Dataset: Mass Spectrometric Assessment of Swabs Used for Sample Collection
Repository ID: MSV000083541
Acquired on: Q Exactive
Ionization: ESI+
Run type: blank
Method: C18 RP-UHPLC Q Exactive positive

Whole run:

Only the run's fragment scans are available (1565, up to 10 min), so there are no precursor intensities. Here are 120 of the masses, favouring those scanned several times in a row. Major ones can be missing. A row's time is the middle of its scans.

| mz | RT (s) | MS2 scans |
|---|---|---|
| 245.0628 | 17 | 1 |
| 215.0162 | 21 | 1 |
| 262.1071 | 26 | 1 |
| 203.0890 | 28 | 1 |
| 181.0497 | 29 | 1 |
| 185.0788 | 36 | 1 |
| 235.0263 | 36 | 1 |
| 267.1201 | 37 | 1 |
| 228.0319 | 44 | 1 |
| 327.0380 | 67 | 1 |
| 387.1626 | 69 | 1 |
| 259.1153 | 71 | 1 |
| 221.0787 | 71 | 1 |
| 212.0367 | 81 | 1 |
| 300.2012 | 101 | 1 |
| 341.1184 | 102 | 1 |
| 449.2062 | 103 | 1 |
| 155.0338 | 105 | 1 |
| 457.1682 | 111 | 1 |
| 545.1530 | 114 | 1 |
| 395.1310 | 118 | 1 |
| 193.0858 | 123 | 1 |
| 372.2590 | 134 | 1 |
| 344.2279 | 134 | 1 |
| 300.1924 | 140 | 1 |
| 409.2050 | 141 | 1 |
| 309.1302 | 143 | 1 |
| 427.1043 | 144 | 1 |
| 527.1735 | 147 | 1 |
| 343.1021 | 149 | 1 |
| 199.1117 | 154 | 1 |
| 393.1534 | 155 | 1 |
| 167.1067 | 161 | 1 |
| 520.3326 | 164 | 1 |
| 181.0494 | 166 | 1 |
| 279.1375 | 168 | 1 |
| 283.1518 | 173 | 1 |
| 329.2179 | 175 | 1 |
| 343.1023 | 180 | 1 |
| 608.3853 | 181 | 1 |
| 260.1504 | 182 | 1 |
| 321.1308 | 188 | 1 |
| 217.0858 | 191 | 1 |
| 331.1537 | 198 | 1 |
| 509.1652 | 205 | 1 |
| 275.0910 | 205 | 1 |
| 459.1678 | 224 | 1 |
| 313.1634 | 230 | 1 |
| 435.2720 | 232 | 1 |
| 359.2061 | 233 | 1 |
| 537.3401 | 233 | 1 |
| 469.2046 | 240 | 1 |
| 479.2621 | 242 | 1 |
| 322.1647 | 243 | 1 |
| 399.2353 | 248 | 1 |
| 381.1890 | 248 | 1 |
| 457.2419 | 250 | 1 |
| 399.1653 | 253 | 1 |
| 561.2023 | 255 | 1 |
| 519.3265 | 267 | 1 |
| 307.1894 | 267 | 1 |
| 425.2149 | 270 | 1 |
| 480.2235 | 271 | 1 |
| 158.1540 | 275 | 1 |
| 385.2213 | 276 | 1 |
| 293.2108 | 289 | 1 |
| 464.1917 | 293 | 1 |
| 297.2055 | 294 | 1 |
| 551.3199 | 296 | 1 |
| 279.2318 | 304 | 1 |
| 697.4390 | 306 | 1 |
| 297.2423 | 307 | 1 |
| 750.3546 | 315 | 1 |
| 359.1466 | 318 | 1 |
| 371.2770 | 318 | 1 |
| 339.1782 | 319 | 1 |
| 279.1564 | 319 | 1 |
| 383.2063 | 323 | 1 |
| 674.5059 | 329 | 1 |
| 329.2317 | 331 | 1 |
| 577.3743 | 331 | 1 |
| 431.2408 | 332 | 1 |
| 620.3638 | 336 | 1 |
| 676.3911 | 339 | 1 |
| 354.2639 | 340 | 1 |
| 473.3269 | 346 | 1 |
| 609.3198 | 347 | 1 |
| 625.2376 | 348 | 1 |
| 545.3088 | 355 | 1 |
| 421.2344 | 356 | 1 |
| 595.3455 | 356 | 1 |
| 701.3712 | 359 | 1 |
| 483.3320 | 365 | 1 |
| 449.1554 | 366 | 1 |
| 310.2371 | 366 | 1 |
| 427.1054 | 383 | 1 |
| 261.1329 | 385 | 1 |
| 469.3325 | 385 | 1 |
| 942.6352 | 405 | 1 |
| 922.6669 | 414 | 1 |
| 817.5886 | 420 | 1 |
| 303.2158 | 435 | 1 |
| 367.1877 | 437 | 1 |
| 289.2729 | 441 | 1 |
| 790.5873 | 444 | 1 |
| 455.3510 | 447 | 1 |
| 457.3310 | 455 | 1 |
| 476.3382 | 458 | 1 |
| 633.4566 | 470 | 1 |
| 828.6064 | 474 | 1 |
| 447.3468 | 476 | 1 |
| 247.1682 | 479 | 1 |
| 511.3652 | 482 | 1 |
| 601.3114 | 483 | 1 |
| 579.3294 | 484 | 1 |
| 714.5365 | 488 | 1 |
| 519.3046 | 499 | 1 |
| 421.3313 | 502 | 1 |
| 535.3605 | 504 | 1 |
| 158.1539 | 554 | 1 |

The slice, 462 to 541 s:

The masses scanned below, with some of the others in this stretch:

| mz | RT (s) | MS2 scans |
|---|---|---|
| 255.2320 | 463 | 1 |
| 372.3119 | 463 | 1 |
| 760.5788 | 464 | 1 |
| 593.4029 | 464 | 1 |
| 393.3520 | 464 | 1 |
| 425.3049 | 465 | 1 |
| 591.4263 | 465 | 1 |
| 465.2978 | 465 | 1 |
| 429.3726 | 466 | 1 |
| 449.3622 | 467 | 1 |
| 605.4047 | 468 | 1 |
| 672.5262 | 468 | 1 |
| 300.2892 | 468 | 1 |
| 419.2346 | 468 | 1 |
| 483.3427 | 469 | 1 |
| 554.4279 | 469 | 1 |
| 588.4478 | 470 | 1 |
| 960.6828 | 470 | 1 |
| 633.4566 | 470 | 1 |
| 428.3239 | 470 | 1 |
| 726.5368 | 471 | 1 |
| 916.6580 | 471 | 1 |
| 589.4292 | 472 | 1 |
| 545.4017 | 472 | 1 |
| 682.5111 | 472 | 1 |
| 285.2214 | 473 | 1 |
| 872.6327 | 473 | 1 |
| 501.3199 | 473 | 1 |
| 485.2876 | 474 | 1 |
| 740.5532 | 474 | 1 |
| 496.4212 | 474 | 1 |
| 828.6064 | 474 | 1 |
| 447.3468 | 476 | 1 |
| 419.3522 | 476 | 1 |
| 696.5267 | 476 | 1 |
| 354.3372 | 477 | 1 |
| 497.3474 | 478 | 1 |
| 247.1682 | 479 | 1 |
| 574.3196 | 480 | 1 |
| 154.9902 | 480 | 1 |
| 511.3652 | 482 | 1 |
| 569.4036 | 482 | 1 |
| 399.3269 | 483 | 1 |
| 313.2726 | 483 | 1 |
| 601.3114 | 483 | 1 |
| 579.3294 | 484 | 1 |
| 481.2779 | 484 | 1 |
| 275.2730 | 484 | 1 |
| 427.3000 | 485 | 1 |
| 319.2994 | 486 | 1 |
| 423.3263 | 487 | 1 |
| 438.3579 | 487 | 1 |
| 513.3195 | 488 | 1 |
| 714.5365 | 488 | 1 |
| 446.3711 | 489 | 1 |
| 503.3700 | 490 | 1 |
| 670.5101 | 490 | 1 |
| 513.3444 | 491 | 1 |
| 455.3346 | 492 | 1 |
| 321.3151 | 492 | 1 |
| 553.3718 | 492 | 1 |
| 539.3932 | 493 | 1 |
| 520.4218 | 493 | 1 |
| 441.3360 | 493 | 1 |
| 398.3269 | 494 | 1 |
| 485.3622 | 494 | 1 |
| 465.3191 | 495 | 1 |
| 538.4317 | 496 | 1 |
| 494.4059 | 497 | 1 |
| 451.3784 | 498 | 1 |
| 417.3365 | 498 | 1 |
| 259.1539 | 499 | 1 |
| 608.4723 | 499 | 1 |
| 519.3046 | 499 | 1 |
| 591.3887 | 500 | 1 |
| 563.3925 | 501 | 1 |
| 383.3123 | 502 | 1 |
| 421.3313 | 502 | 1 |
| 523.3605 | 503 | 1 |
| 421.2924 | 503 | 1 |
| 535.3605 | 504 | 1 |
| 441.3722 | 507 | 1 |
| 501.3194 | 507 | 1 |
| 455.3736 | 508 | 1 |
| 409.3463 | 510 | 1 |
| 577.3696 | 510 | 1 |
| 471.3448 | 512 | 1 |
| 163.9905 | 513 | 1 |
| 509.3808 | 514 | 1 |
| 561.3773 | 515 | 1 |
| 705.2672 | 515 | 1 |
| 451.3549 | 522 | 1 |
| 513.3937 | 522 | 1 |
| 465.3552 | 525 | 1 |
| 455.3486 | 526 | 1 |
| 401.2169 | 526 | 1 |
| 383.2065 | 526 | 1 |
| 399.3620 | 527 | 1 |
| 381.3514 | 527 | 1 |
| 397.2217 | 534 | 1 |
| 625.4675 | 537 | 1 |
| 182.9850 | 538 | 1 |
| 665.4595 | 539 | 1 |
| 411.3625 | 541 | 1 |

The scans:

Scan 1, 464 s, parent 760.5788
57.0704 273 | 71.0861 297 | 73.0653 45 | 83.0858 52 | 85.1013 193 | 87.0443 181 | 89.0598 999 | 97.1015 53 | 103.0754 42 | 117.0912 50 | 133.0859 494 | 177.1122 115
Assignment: [M+NH4]+ of C38H78O13; a weak lead is CCCCCCCCCCCCCCOCCOCCOCCOCCOCCOCCOCCOCCOCCOCCOCCOCCO or something close to it. Estimated probability 0.52.
Peak formulas, by exact mass:
177.1122: C8H17O4+
133.0859: C6H13O3+
117.0912: C6H13O2+
103.0754: C5H11O2+
97.1015: C7H13+
89.0598: C4H9O2+
87.0443: C4H7O2+
85.1013: C6H13+
83.0858: C6H11+
73.0653: C4H9O+
71.0861: C5H11+
57.0704: C4H9+

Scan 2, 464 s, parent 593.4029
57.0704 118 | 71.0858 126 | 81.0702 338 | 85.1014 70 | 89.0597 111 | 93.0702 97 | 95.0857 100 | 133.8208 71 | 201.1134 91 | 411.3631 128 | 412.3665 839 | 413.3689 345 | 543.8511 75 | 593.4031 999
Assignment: Likely formula C32H58O8 ([M+Na]+, ion C32H58NaO8+). This ion alone may not settle the call. Estimated probability 0.79.
Peak formulas, by exact mass:
593.4031: precursor
411.3631: C29H47O+
95.0857: C7H11+
93.0702: C7H9+
85.1014: C6H13+
81.0702: C6H9+
71.0858: C5H11+
57.0704: C4H9+

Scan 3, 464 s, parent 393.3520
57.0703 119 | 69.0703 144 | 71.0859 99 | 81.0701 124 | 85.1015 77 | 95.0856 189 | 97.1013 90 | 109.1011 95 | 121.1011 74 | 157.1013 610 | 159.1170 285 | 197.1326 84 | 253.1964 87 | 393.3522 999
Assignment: Best ion formula, uncertain: C29H45+. This ion alone may not settle the call. Estimated probability 0.69.
Peak formulas, by exact mass:
393.3522: precursor
253.1964: C19H25+
197.1326: C15H17+
159.1170: C12H15+
157.1013: C12H13+
121.1011: C9H13+
109.1011: C8H13+
97.1013: C7H13+
95.0856: C7H11+
85.1015: C6H13+
81.0701: C6H9+
71.0859: C5H11+
69.0703: C5H9+
57.0703: C4H9+

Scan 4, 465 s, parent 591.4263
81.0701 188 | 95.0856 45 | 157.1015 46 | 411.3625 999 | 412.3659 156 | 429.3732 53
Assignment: [M+H]+ of C35H58O7; a weak lead is CCC(CCC(C)C1CCC2C3C(=O)C=C4CC(OC5OC(CO)C(O)C(O)C5O)CCC4(C)C3CCC12C)C(C)C or something close to it. Estimated probability 0.67. Likely class: Steroids and steroid derivatives.
Peak formulas, by exact mass:
429.3732: C29H49O2+
411.3625: C29H47O+
157.1015: C12H13+
95.0856: C7H11+
81.0701: C6H9+

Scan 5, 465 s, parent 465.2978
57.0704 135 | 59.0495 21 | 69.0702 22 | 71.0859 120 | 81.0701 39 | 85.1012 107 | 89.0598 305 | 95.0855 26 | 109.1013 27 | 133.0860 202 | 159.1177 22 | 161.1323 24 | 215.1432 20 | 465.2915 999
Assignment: Ranked ion formulas (unconfirmed): C23H46O7P+, score 0.57. Top candidate: [M+H]+ of C23H45O7P. Assuming C23H46O7P+: fragment formulas: 215.1432 C15H19O+, 161.1323 C12H17+, 159.1177 C12H15+, 133.0860 C6H13O3+, 109.1013 C8H13+, 95.0855 C7H11+, 89.0598 C4H9O2+, 85.1012 C6H13+, 81.0701 C6H9+, 71.0859 C5H11+, 69.0702 C5H9+, 59.0495 C3H7O+, 57.0704 C4H9+.

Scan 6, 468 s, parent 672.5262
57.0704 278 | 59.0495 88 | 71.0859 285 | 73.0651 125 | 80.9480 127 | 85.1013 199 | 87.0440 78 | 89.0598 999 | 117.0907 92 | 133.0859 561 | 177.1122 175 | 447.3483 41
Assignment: [M+NH4]+ of C34H70O11; a weak lead is CCCCCCCCCCCCCCOCCOCCOCCOCCOCCOCCOCCOCCOCCOCCO or something close to it. Estimated probability 0.59. Likely class: Organooxygen compounds.
Peak formulas, by exact mass:
177.1122: C8H17O4+
133.0859: C6H13O3+
117.0907: C6H13O2+
89.0598: C4H9O2+
87.0440: C4H7O2+
85.1013: C6H13+
73.0651: C4H9O+
71.0859: C5H11+
59.0495: C3H7O+
57.0704: C4H9+

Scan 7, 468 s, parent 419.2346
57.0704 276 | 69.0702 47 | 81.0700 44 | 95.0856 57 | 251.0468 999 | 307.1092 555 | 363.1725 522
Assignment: [M+H]+ of C24H35O4P; a weak lead is CC(C)(C)c1ccc(OP(=O)(O)Oc2ccccc2C(C)(C)C)c(C(C)(C)C)c1 or something close to it. Estimated probability 0.50.
Peak formulas, by exact mass:
363.1725: C20H28O4P+ (loss of C4H8)
307.1092: C16H20O4P+
251.0468: C12H12O4P+
95.0856: C7H11+
81.0700: C6H9+
69.0702: C5H9+
57.0704: C4H9+
Ranked candidates for C24H35O4P [M+H]+:
CC(C)(C)c1ccc(OP(=O)(O)Oc2ccccc2C(C)(C)C)c(C(C)(C)C)c1, p=22%
CC(C)(C)c1ccc(OP(=O)(O)Oc2ccc(C(C)(C)C)cc2C(C)(C)C)cc1 (in silico), p=5%
other, p=73%

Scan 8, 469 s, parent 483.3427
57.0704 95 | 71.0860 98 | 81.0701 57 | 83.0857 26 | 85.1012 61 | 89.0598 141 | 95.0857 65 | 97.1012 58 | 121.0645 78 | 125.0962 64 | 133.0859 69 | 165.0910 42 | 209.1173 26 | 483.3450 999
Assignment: Best ion formula, uncertain: C26H47N2O6+. The call may need more than this one scan. Estimated probability 0.61.
Peak formulas, by exact mass:
483.3450: precursor
209.1173: C12H17O3+
165.0910: C10H13O2+
125.0962: C8H13O+
121.0645: C8H9O+
97.1012: C7H13+
95.0857: C7H11+
85.1012: C6H13+
83.0857: C6H11+
81.0701: C6H9+
71.0860: C5H11+
57.0704: C4H9+
Ranked candidates for C26H43NO6 [M+NH4]+:
glycohyocholic acid, CC(CCC(=O)NCC(=O)O)C1CCC2C3C(O)C(O)C4CC(O)CCC4(C)C3CCC12C, p=8%
CC(CCC(=O)NCC(=O)O)C1CCC2C3(O)CCC4CC(O)CCC4(C)C3CC(O)C12C, p=4%
glycocholic acid, CC(CCC(=O)NCC(=O)O)C1CCC2C3C(O)CC4CC(O)CCC4(C)C3CC(O)C12C, p=3%
other, p=85%

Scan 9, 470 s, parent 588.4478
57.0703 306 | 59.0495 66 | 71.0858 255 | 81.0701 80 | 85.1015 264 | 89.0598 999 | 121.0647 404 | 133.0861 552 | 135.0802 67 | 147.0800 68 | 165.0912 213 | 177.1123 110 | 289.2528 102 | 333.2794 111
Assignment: [M+NH4]+ of C32H58O8; a weak lead is CCCCCCCCCCCCc1ccc(OCCOCCOCCOCCOCCOCCOCCO)cc1 or something close to it. Estimated probability 0.52.
Peak formulas, by exact mass:
289.2528: C20H33O+
165.0912: C10H13O2+
147.0800: C10H11O+
135.0802: C9H11O+
121.0647: C8H9O+
85.1015: C6H13+
81.0701: C6H9+
71.0858: C5H11+
59.0495: C3H7O+
57.0703: C4H9+
Ranked candidates for C32H58O8 [M+NH4]+:
CCCCCCCCCCCCc1ccc(OCCOCCOCCOCCOCCOCCOCCO)cc1, p=9%
CCCCCCCCCCC(C)c1ccc(OCCOCCOCCOCCOCCOCCOCCO)cc1 (in silico), p=3%
other, p=88%

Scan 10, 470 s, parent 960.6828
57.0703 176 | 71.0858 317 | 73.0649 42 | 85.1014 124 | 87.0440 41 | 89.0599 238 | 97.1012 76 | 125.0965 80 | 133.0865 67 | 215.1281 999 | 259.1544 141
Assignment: Fragments with one fitting formula: 133.0865 C6H13O3+, 125.0965 C8H13O+, 97.1012 C7H13+, 89.0599 C4H9O2+, 85.1014 C6H13+, 71.0858 C5H11+, 57.0703 C4H9+.

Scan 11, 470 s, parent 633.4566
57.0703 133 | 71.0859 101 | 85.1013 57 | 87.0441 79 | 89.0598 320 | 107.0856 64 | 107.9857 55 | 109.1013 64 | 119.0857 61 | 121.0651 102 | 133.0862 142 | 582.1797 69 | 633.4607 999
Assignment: Ranked ion formulas (unconfirmed): C34H65O10+, score 0.84. Top candidate: [M+H]+ of C34H64O10. Assuming C34H65O10+: assigned product ions: 121.0651 C8H9O+, 119.0857 C9H11+, 109.1013 C8H13+, 107.0856 C8H11+, 87.0441 C4H7O2+, 85.1013 C6H13+, 71.0859 C5H11+, 57.0703 C4H9+.

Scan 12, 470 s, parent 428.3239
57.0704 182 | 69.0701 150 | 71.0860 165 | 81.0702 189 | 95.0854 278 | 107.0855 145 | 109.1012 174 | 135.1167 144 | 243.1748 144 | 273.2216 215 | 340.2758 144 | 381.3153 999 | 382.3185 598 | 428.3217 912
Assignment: Likely formula C28H42O3 ([M+H]+, ion C28H43O3+). The selected precursor is its M+1 isotope peak. Estimated probability 0.76.

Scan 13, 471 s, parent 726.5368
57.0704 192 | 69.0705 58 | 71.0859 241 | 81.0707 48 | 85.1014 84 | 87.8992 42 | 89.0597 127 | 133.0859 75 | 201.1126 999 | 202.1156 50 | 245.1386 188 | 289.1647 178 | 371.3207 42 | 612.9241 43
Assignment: Fragments with one fitting formula: 133.0859 C6H13O3+, 89.0597 C4H9O2+, 85.1014 C6H13+, 71.0859 C5H11+, 69.0705 C5H9+, 57.0704 C4H9+.

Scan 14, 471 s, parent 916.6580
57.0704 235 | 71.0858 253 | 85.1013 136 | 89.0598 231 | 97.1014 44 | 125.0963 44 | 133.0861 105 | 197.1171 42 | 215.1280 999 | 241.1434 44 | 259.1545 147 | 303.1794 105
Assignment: Best ion formula, uncertain: C46H94NO16+. This ion alone may not settle the call. Estimated probability 0.52.
Peak formulas, by exact mass:
303.1794: C15H27O6+
259.1545: C13H23O5+
241.1434: C13H21O4+
215.1280: C11H19O4+
197.1171: C11H17O3+
133.0861: C6H13O3+
125.0963: C8H13O+
97.1014: C7H13+
89.0598: C4H9O2+
85.1013: C6H13+
71.0858: C5H11+
57.0704: C4H9+

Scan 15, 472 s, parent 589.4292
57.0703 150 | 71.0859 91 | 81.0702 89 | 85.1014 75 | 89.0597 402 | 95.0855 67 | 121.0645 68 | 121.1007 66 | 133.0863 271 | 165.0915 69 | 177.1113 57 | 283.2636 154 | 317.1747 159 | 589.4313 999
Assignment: Best ion formula, uncertain: C30H62NaO9+. This ion alone may not settle the call. Estimated probability 0.61.
Peak formulas, by exact mass:
589.4313: precursor
283.2636: C18H35O2+
177.1113: C8H17O4+
165.0915: C10H13O2+
133.0863: C6H13O3+
121.1007: C9H13+
121.0645: C8H9O+
95.0855: C7H11+
89.0597: C4H9O2+
85.1014: C6H13+
81.0702: C6H9+
71.0859: C5H11+
57.0703: C4H9+

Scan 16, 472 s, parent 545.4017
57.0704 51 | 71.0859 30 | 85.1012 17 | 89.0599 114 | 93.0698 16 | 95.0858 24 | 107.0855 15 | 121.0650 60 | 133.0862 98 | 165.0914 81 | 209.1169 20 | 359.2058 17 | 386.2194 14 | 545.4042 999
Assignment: [M+Na]+ of C28H58O8; a weak lead is CCCCCCCCCCCCCCOCCOCCOCCOCCOCCOCCOCCO or something close to it. Estimated probability 0.50. Likely class: Organooxygen compounds. This ion alone may not settle the call.
Peak formulas, by exact mass:
545.4042: precursor
359.2058: C16H32NaO7+
209.1169: C12H17O3+
165.0914: C10H13O2+
121.0650: C8H9O+
107.0855: C8H11+
95.0858: C7H11+
93.0698: C7H9+
85.1012: C6H13+
71.0859: C5H11+
57.0704: C4H9+

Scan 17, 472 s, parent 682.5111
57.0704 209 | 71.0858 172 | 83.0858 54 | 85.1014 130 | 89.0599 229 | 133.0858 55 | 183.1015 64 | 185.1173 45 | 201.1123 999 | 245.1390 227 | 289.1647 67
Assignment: Best ion formula, uncertain: C35H72NO11+. Estimated probability 0.58.
Peak formulas, by exact mass:
289.1647: C14H25O6+
245.1390: C12H21O5+
201.1123: C10H17O4+
185.1173: C10H17O3+
183.1015: C10H15O3+
133.0858: C6H13O3+
89.0599: C4H9O2+
85.1014: C6H13+
83.0858: C6H11+
71.0858: C5H11+
57.0704: C4H9+

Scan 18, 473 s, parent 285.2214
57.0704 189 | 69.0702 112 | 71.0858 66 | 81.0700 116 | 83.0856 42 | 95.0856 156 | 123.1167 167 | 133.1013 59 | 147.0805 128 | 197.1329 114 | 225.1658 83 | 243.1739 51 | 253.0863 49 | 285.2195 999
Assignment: Ranked ion formulas (unconfirmed): C20H29O+, score 0.76. Assuming C20H29O+: assigned product ions: 243.1739 C17H23O+, 197.1329 C15H17+, 147.0805 C10H11O+, 133.1013 C10H13+, 123.1167 C9H15+, 95.0856 C7H11+, 83.0856 C6H11+, 81.0700 C6H9+, 71.0858 C5H11+, 69.0702 C5H9+, 57.0704 C4H9+. Mass differences fit C3H6 to 243.1739.

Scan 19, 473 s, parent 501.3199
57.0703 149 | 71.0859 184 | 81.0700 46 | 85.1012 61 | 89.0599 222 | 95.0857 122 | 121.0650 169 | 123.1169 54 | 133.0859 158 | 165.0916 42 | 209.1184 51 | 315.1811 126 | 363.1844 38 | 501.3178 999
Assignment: Ranked ion formulas (unconfirmed): C30H45O6+, score 0.80. Assuming C30H45O6+: peaks explained: 315.1811 C16H27O6+, 165.0916 C10H13O2+, 123.1169 C9H15+, 121.0650 C8H9O+, 95.0857 C7H11+, 85.1012 C6H13+, 81.0700 C6H9+, 71.0859 C5H11+, 57.0703 C4H9+.

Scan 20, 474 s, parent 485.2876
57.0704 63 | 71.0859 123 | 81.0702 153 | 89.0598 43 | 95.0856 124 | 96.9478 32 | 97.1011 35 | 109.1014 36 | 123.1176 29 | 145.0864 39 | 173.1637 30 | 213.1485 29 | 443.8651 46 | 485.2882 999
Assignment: Best ion formula, uncertain: C22H46O9P+. The call may need more than this one scan. Estimated probability 0.59.
Peak formulas, by exact mass:
485.2882: precursor
213.1485: C12H21O3+
145.0864: C7H13O3+
123.1176: C9H15+
109.1014: C8H13+
97.1011: C7H13+
95.0856: C7H11+
89.0598: C4H9O2+
81.0702: C6H9+
71.0859: C5H11+
57.0704: C4H9+

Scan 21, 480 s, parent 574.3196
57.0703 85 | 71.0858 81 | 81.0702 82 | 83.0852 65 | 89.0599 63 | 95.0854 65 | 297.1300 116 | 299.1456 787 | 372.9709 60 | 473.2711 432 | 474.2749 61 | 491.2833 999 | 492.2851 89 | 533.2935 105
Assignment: Ranked ion formulas (unconfirmed): C32H48NO6S+, score 0.67. Assuming C32H48NO6S+: assigned ions: 533.2935 C30H45O6S+, 491.2833 C28H43O5S+, 299.1456 C19H23OS+, 297.1300 C19H21OS+, 95.0854 C7H11+, 83.0852 C6H11+, 81.0702 C6H9+, 71.0858 C5H11+, 57.0703 C4H9+.

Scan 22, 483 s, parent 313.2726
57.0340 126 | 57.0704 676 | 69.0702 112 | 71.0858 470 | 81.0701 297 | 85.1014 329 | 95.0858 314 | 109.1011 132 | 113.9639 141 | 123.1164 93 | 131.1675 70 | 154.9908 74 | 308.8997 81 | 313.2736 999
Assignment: Probably MG 16:0, C19H38O4, as [M+H-H2O]+. Estimated probability 0.88.
Peak formulas, by exact mass:
313.2736: precursor
123.1164: C9H15+
109.1011: C8H13+
95.0858: C7H11+
85.1014: C6H13+
81.0701: C6H9+
71.0858: C5H11+
69.0702: C5H9+
57.0704: C4H9+
57.0340: C3H5O+

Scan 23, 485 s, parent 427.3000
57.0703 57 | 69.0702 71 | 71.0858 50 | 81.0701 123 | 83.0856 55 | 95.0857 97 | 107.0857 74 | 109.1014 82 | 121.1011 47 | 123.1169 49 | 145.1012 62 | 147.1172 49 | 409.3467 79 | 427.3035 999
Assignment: Ranked ion formulas (unconfirmed): C31H39O+, score 0.64. Assuming C31H39O+: assigned product ions: 147.1172 C11H15+, 145.1012 C11H13+, 123.1169 C9H15+, 121.1011 C9H13+, 109.1014 C8H13+, 107.0857 C8H11+, 95.0857 C7H11+, 83.0856 C6H11+, 81.0701 C6H9+, 71.0858 C5H11+, 69.0702 C5H9+, 57.0703 C4H9+.

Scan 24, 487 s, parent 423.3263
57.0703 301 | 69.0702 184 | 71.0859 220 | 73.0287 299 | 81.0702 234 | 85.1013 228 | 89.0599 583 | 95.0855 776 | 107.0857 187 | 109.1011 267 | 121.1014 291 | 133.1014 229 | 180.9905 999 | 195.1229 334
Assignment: Fragments with one fitting formula: 133.1014 C10H13+, 121.1014 C9H13+, 109.1011 C8H13+, 107.0857 C8H11+, 95.0855 C7H11+, 89.0599 C4H9O2+, 85.1013 C6H13+, 81.0702 C6H9+, 73.0287 C3H5O2+, 71.0859 C5H11+, 69.0702 C5H9+, 57.0703 C4H9+.

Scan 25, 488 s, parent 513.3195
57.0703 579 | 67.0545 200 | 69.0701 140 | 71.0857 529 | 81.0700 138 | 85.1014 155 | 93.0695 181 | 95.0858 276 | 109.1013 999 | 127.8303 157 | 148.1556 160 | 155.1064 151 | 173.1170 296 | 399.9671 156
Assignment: Ranked ion formulas (unconfirmed): C31H45O6+, score 0.30; C24H50O9P+, score 0.24. Fragments with one fitting formula: 148.1556 C5H18N5+, 109.1013 C8H13+, 95.0858 C7H11+, 93.0695 C7H9+, 85.1014 C6H13+, 81.0700 C6H9+, 71.0857 C5H11+, 69.0701 C5H9+, 67.0545 C5H7+, 57.0703 C4H9+.

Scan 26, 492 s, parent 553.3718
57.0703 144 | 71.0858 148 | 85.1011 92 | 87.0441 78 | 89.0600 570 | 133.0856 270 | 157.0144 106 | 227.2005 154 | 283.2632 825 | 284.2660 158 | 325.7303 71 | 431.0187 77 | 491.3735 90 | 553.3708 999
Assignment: Ranked ion formulas (unconfirmed): C31H53O8+, score 0.38. Fragments with one fitting formula: 89.0600 C4H9O2+, 87.0441 C4H7O2+, 85.1011 C6H13+, 71.0858 C5H11+, 57.0703 C4H9+.

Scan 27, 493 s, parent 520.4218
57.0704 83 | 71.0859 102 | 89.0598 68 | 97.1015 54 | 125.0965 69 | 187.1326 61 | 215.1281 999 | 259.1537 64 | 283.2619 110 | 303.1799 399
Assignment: Best ion formula, uncertain: C28H58NO7+. Estimated probability 0.57.
Peak formulas, by exact mass:
259.1537: C13H23O5+
215.1281: C11H19O4+
187.1326: C10H19O3+
125.0965: C8H13O+
97.1015: C7H13+
71.0859: C5H11+
57.0704: C4H9+

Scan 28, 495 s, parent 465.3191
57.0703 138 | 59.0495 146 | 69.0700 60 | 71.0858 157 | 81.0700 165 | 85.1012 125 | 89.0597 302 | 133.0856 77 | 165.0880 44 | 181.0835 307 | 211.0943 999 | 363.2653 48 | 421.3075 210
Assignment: Fragments with one fitting formula: 89.0597 C4H9O2+, 85.1012 C6H13+, 81.0700 C6H9+, 71.0858 C5H11+, 69.0700 C5H9+, 59.0495 C3H7O+, 57.0703 C4H9+.

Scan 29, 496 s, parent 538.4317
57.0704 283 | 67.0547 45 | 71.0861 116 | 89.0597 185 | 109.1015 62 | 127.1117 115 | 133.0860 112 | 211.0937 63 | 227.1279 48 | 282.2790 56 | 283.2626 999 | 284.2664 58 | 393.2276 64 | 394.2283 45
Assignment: [M+NH4]+ of C28H56O8; a weak lead is CCCCCCCCCCCCCCCC(=O)OCCOCCOCCOCCOCCOCCO or something close to it. Estimated probability 0.56.
Peak formulas, by exact mass:
283.2626: C18H35O2+
282.2790: C18H36NO+
227.1279: C12H19O4+
127.1117: C8H15O+
109.1015: C8H13+
71.0861: C5H11+
67.0547: C5H7+
57.0704: C4H9+

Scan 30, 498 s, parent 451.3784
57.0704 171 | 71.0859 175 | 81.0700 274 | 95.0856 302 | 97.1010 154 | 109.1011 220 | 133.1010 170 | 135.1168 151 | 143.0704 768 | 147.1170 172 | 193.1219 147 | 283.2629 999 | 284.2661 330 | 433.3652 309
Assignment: Fragments with one fitting formula: 147.1170 C11H15+, 143.0704 C7H11O3+, 135.1168 C10H15+, 133.1010 C10H13+, 109.1011 C8H13+, 97.1010 C7H13+, 95.0856 C7H11+, 81.0700 C6H9+, 71.0859 C5H11+, 57.0704 C4H9+.

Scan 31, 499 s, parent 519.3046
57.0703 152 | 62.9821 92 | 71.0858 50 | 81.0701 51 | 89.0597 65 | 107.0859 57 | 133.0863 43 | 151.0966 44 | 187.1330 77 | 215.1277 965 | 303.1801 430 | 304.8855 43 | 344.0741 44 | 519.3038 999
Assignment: Fragments with one fitting formula: 107.0859 C8H11+, 89.0597 C4H9O2+, 81.0701 C6H9+, 71.0858 C5H11+, 57.0703 C4H9+.

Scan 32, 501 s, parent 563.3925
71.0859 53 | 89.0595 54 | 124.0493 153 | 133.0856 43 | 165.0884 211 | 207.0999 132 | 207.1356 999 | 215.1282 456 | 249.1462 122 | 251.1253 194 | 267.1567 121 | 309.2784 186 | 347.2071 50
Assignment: Fragments with one fitting formula: 89.0595 C4H9O2+, 71.0859 C5H11+.

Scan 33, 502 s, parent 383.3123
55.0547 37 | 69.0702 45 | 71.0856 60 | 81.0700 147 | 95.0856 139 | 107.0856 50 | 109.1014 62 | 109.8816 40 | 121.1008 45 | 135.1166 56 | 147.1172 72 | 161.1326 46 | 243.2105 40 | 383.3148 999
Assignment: Fragments with one fitting formula: 161.1326 C12H17+, 147.1172 C11H15+, 135.1166 C10H15+, 121.1008 C9H13+, 109.1014 C8H13+, 107.0856 C8H11+, 95.0856 C7H11+, 81.0700 C6H9+, 71.0856 C5H11+, 69.0702 C5H9+, 55.0547 C4H7+.

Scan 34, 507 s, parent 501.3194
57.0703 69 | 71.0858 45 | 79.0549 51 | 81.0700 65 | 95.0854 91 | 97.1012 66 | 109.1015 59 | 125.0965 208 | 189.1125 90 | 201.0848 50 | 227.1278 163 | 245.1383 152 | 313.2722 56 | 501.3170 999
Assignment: Ranked ion formulas (unconfirmed): C30H45O6+, score 0.40. Fragments with one fitting formula: 125.0965 C8H13O+, 109.1015 C8H13+, 97.1012 C7H13+, 95.0854 C7H11+, 81.0700 C6H9+, 79.0549 C6H7+, 71.0858 C5H11+, 57.0703 C4H9+.

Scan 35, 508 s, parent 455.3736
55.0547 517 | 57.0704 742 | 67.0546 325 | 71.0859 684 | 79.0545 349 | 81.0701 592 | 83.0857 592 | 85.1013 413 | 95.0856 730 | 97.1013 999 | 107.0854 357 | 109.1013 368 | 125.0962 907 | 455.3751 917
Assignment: Best ion formula, uncertain: C27H51O5+. Estimated probability 0.88. Likely class: Glycerolipids.
Peak formulas, by exact mass:
455.3751: precursor
125.0962: C8H13O+
109.1013: C8H13+
107.0854: C8H11+
97.1013: C7H13+
95.0856: C7H11+
85.1013: C6H13+
83.0857: C6H11+
81.0701: C6H9+
79.0545: C6H7+
71.0859: C5H11+
67.0546: C5H7+
57.0704: C4H9+
55.0547: C4H7+

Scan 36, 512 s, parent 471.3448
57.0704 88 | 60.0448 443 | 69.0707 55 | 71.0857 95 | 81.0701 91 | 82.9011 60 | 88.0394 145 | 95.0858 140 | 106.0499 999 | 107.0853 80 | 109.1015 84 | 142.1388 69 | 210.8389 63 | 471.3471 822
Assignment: Best ion formula, uncertain: C30H47O4+. This scan alone may not settle the call. Some main peaks are unassigned, so the spectrum may be mixed.

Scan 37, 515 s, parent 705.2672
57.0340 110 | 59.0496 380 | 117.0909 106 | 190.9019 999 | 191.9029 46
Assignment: Fragments with one fitting formula: 117.0909 C6H13O2+, 59.0496 C3H7O+, 57.0340 C3H5O+.

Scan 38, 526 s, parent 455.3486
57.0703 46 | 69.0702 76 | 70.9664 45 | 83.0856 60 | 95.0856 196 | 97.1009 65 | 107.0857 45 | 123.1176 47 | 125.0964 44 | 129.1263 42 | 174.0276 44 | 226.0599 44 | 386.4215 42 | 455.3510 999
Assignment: Likely formula C28H48O3 ([M+Na]+, ion C28H48NaO3+). This ion alone may not settle the call. Estimated probability 0.74.
Peak formulas, by exact mass:
455.3510: precursor
125.0964: C8H13O+
123.1176: C9H15+
107.0857: C8H11+
97.1009: C7H13+
95.0856: C7H11+
83.0856: C6H11+
69.0702: C5H9+
57.0703: C4H9+

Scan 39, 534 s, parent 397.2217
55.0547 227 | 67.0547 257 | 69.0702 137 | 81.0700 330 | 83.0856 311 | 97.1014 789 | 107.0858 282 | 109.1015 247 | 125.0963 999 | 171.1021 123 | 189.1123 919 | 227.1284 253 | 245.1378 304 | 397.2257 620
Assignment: Ranked ion formulas (unconfirmed): C21H33O7+, score 0.80. Assuming C21H33O7+: fragment formulas: 245.1378 C12H21O5+, 227.1284 C12H19O4+, 189.1123 C9H17O4+, 171.1021 C9H15O3+, 125.0963 C8H13O+, 109.1015 C8H13+, 107.0858 C8H11+, 97.1014 C7H13+, 83.0856 C6H11+, 81.0700 C6H9+, 69.0702 C5H9+, 67.0547 C5H7+, 55.0547 C4H7+.

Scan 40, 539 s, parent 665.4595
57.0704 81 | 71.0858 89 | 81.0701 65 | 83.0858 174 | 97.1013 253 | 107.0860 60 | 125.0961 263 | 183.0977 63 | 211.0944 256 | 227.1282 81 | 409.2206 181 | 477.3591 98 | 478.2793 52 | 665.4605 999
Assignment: Best ion formula, uncertain: C36H66NaO9+.
Peak formulas, by exact mass:
665.4605: precursor
477.3591: C29H49O5+
409.2206: C20H34NaO7+
227.1282: C12H19O4+
211.0944: C9H16NaO4+
125.0961: C8H13O+
107.0860: C8H11+
97.1013: C7H13+
83.0858: C6H11+
81.0701: C6H9+
71.0858: C5H11+
57.0704: C4H9+

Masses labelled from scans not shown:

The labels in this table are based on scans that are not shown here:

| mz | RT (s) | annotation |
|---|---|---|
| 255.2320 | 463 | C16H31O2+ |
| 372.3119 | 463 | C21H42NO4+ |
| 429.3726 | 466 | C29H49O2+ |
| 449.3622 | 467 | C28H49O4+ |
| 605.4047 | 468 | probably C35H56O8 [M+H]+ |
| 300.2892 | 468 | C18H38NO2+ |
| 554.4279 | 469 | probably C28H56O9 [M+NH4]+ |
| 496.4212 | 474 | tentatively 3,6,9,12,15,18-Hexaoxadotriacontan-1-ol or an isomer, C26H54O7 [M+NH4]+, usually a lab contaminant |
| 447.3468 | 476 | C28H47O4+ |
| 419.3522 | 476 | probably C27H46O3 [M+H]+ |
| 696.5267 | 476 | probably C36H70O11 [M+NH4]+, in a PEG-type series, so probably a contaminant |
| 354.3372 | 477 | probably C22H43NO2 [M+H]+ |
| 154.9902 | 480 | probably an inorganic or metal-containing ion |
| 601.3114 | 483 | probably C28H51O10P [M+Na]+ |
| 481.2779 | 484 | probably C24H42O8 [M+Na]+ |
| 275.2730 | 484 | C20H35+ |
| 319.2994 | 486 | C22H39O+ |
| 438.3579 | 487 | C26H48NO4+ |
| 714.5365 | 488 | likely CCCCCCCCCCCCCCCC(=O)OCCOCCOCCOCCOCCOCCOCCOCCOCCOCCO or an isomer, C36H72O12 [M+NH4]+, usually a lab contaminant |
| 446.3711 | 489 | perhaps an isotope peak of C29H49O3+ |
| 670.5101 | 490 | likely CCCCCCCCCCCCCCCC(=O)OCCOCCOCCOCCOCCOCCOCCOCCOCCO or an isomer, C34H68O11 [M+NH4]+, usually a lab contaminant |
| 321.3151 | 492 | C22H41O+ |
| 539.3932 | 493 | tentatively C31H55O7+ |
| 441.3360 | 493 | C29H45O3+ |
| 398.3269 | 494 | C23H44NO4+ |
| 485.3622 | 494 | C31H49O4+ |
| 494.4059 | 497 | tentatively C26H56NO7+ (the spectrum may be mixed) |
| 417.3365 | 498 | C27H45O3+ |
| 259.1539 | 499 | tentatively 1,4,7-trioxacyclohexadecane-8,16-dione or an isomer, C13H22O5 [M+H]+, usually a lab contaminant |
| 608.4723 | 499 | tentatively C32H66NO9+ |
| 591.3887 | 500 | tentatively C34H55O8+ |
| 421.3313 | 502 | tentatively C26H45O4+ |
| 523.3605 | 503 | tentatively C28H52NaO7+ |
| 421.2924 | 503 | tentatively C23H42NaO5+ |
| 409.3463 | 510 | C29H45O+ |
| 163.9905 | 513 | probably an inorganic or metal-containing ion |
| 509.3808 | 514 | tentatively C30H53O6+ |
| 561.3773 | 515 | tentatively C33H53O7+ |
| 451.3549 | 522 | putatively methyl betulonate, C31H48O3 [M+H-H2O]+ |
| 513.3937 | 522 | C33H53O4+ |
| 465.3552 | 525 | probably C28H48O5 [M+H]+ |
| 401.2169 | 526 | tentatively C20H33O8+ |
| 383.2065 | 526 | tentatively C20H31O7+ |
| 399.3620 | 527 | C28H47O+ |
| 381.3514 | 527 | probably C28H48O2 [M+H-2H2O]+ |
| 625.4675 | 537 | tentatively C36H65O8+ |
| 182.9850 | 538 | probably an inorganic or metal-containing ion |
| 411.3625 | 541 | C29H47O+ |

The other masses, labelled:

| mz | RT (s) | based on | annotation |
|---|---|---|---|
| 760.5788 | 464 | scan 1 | tentatively CCCCCCCCCCCCCCOCCOCCOCCOCCOCCOCCOCCOCCOCCOCCOCCOCCO or an isomer, C38H78O13 [M+NH4]+, usually a lab contaminant |
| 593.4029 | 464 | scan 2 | probably C32H58O8 [M+Na]+ |
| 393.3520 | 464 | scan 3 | tentatively C29H45+ |
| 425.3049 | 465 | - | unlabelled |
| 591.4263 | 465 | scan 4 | tentatively CCC(CCC(C)C1CCC2C3C(=O)C=C4CC(OC5OC(CO)C(O)C(O)C5O)CCC4(C)C3CCC12C)C(C)C or an isomer, C35H58O7 [M+H]+ |
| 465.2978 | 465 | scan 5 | unlabelled |
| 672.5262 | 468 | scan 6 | tentatively CCCCCCCCCCCCCCOCCOCCOCCOCCOCCOCCOCCOCCOCCOCCO or an isomer, C34H70O11 [M+NH4]+, usually a lab contaminant |
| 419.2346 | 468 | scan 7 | tentatively CC(C)(C)c1ccc(OP(=O)(O)Oc2ccccc2C(C)(C)C)c(C(C)(C)C)c1 or an isomer, C24H35O4P [M+H]+, usually a lab contaminant |
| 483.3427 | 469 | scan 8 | tentatively C26H47N2O6+ |
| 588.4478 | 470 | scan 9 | tentatively CCCCCCCCCCCCc1ccc(OCCOCCOCCOCCOCCOCCOCCO)cc1 or an isomer, C32H58O8 [M+NH4]+, usually a lab contaminant |
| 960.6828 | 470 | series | likely a PEG-type polymer or detergent, one of a series 44.026 Da apart in neutral mass |
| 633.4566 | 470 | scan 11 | unlabelled |
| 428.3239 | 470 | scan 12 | perhaps an isotope peak of C28H43O3+ |
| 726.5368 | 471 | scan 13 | unlabelled |
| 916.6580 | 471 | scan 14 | tentatively C46H94NO16+, in a PEG-type series, so probably a contaminant |
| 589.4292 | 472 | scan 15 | tentatively C30H62NaO9+ |
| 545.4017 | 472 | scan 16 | tentatively CCCCCCCCCCCCCCOCCOCCOCCOCCOCCOCCOCCO or an isomer, C28H58O8 [M+Na]+, usually a lab contaminant |
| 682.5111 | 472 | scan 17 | tentatively C35H72NO11+ |
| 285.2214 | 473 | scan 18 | unlabelled |
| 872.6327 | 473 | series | likely a PEG-type polymer or detergent, one of a series 44.026 Da apart in neutral mass |
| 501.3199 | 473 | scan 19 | unlabelled |
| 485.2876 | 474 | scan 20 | tentatively C22H46O9P+ |
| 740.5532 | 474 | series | likely a PEG-type polymer or detergent, one of a series 44.026 Da apart in neutral mass |
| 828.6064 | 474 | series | likely a PEG-type polymer or detergent, one of a series 44.026 Da apart in neutral mass |
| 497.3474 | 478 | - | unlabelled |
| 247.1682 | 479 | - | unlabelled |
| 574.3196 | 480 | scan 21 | unlabelled |
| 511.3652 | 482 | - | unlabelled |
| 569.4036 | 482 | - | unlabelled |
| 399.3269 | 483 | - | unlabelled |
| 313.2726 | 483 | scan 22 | likely MG 16:0, C19H38O4 [M+H-H2O]+ |
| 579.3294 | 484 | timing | probably [M+H]+ of the molecule that gives 601.3114 (C28H51O10P) |
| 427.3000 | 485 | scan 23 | unlabelled |
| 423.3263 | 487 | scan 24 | unlabelled |
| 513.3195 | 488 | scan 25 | unlabelled |
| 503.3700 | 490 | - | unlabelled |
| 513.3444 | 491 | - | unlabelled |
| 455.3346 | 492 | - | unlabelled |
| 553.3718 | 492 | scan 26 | unlabelled |
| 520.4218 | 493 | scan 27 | tentatively C28H58NO7+ |
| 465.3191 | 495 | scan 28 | unlabelled |
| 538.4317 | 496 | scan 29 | tentatively CCCCCCCCCCCCCCCC(=O)OCCOCCOCCOCCOCCOCCO or an isomer, C28H56O8 [M+NH4]+, usually a lab contaminant |
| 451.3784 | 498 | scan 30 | unlabelled |
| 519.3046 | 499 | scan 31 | unlabelled |
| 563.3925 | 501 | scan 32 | unlabelled |
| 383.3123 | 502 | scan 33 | unlabelled |
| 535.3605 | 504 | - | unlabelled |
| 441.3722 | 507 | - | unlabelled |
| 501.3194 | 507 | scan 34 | unlabelled |
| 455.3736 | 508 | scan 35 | tentatively C27H51O5+ |
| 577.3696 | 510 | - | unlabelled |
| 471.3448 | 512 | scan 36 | tentatively C30H47O4+ (the spectrum may be mixed) |
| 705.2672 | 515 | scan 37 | unlabelled |
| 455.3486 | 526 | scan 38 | probably C28H48O3 [M+Na]+ |
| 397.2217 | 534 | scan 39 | unlabelled |
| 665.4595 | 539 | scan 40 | tentatively C36H66NaO9+ |

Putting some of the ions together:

- At 483 s, 2 masses probably come from one molecule, C28H51O10P: 601.3114 [M+Na]+ and 579.3294 [M+H]+.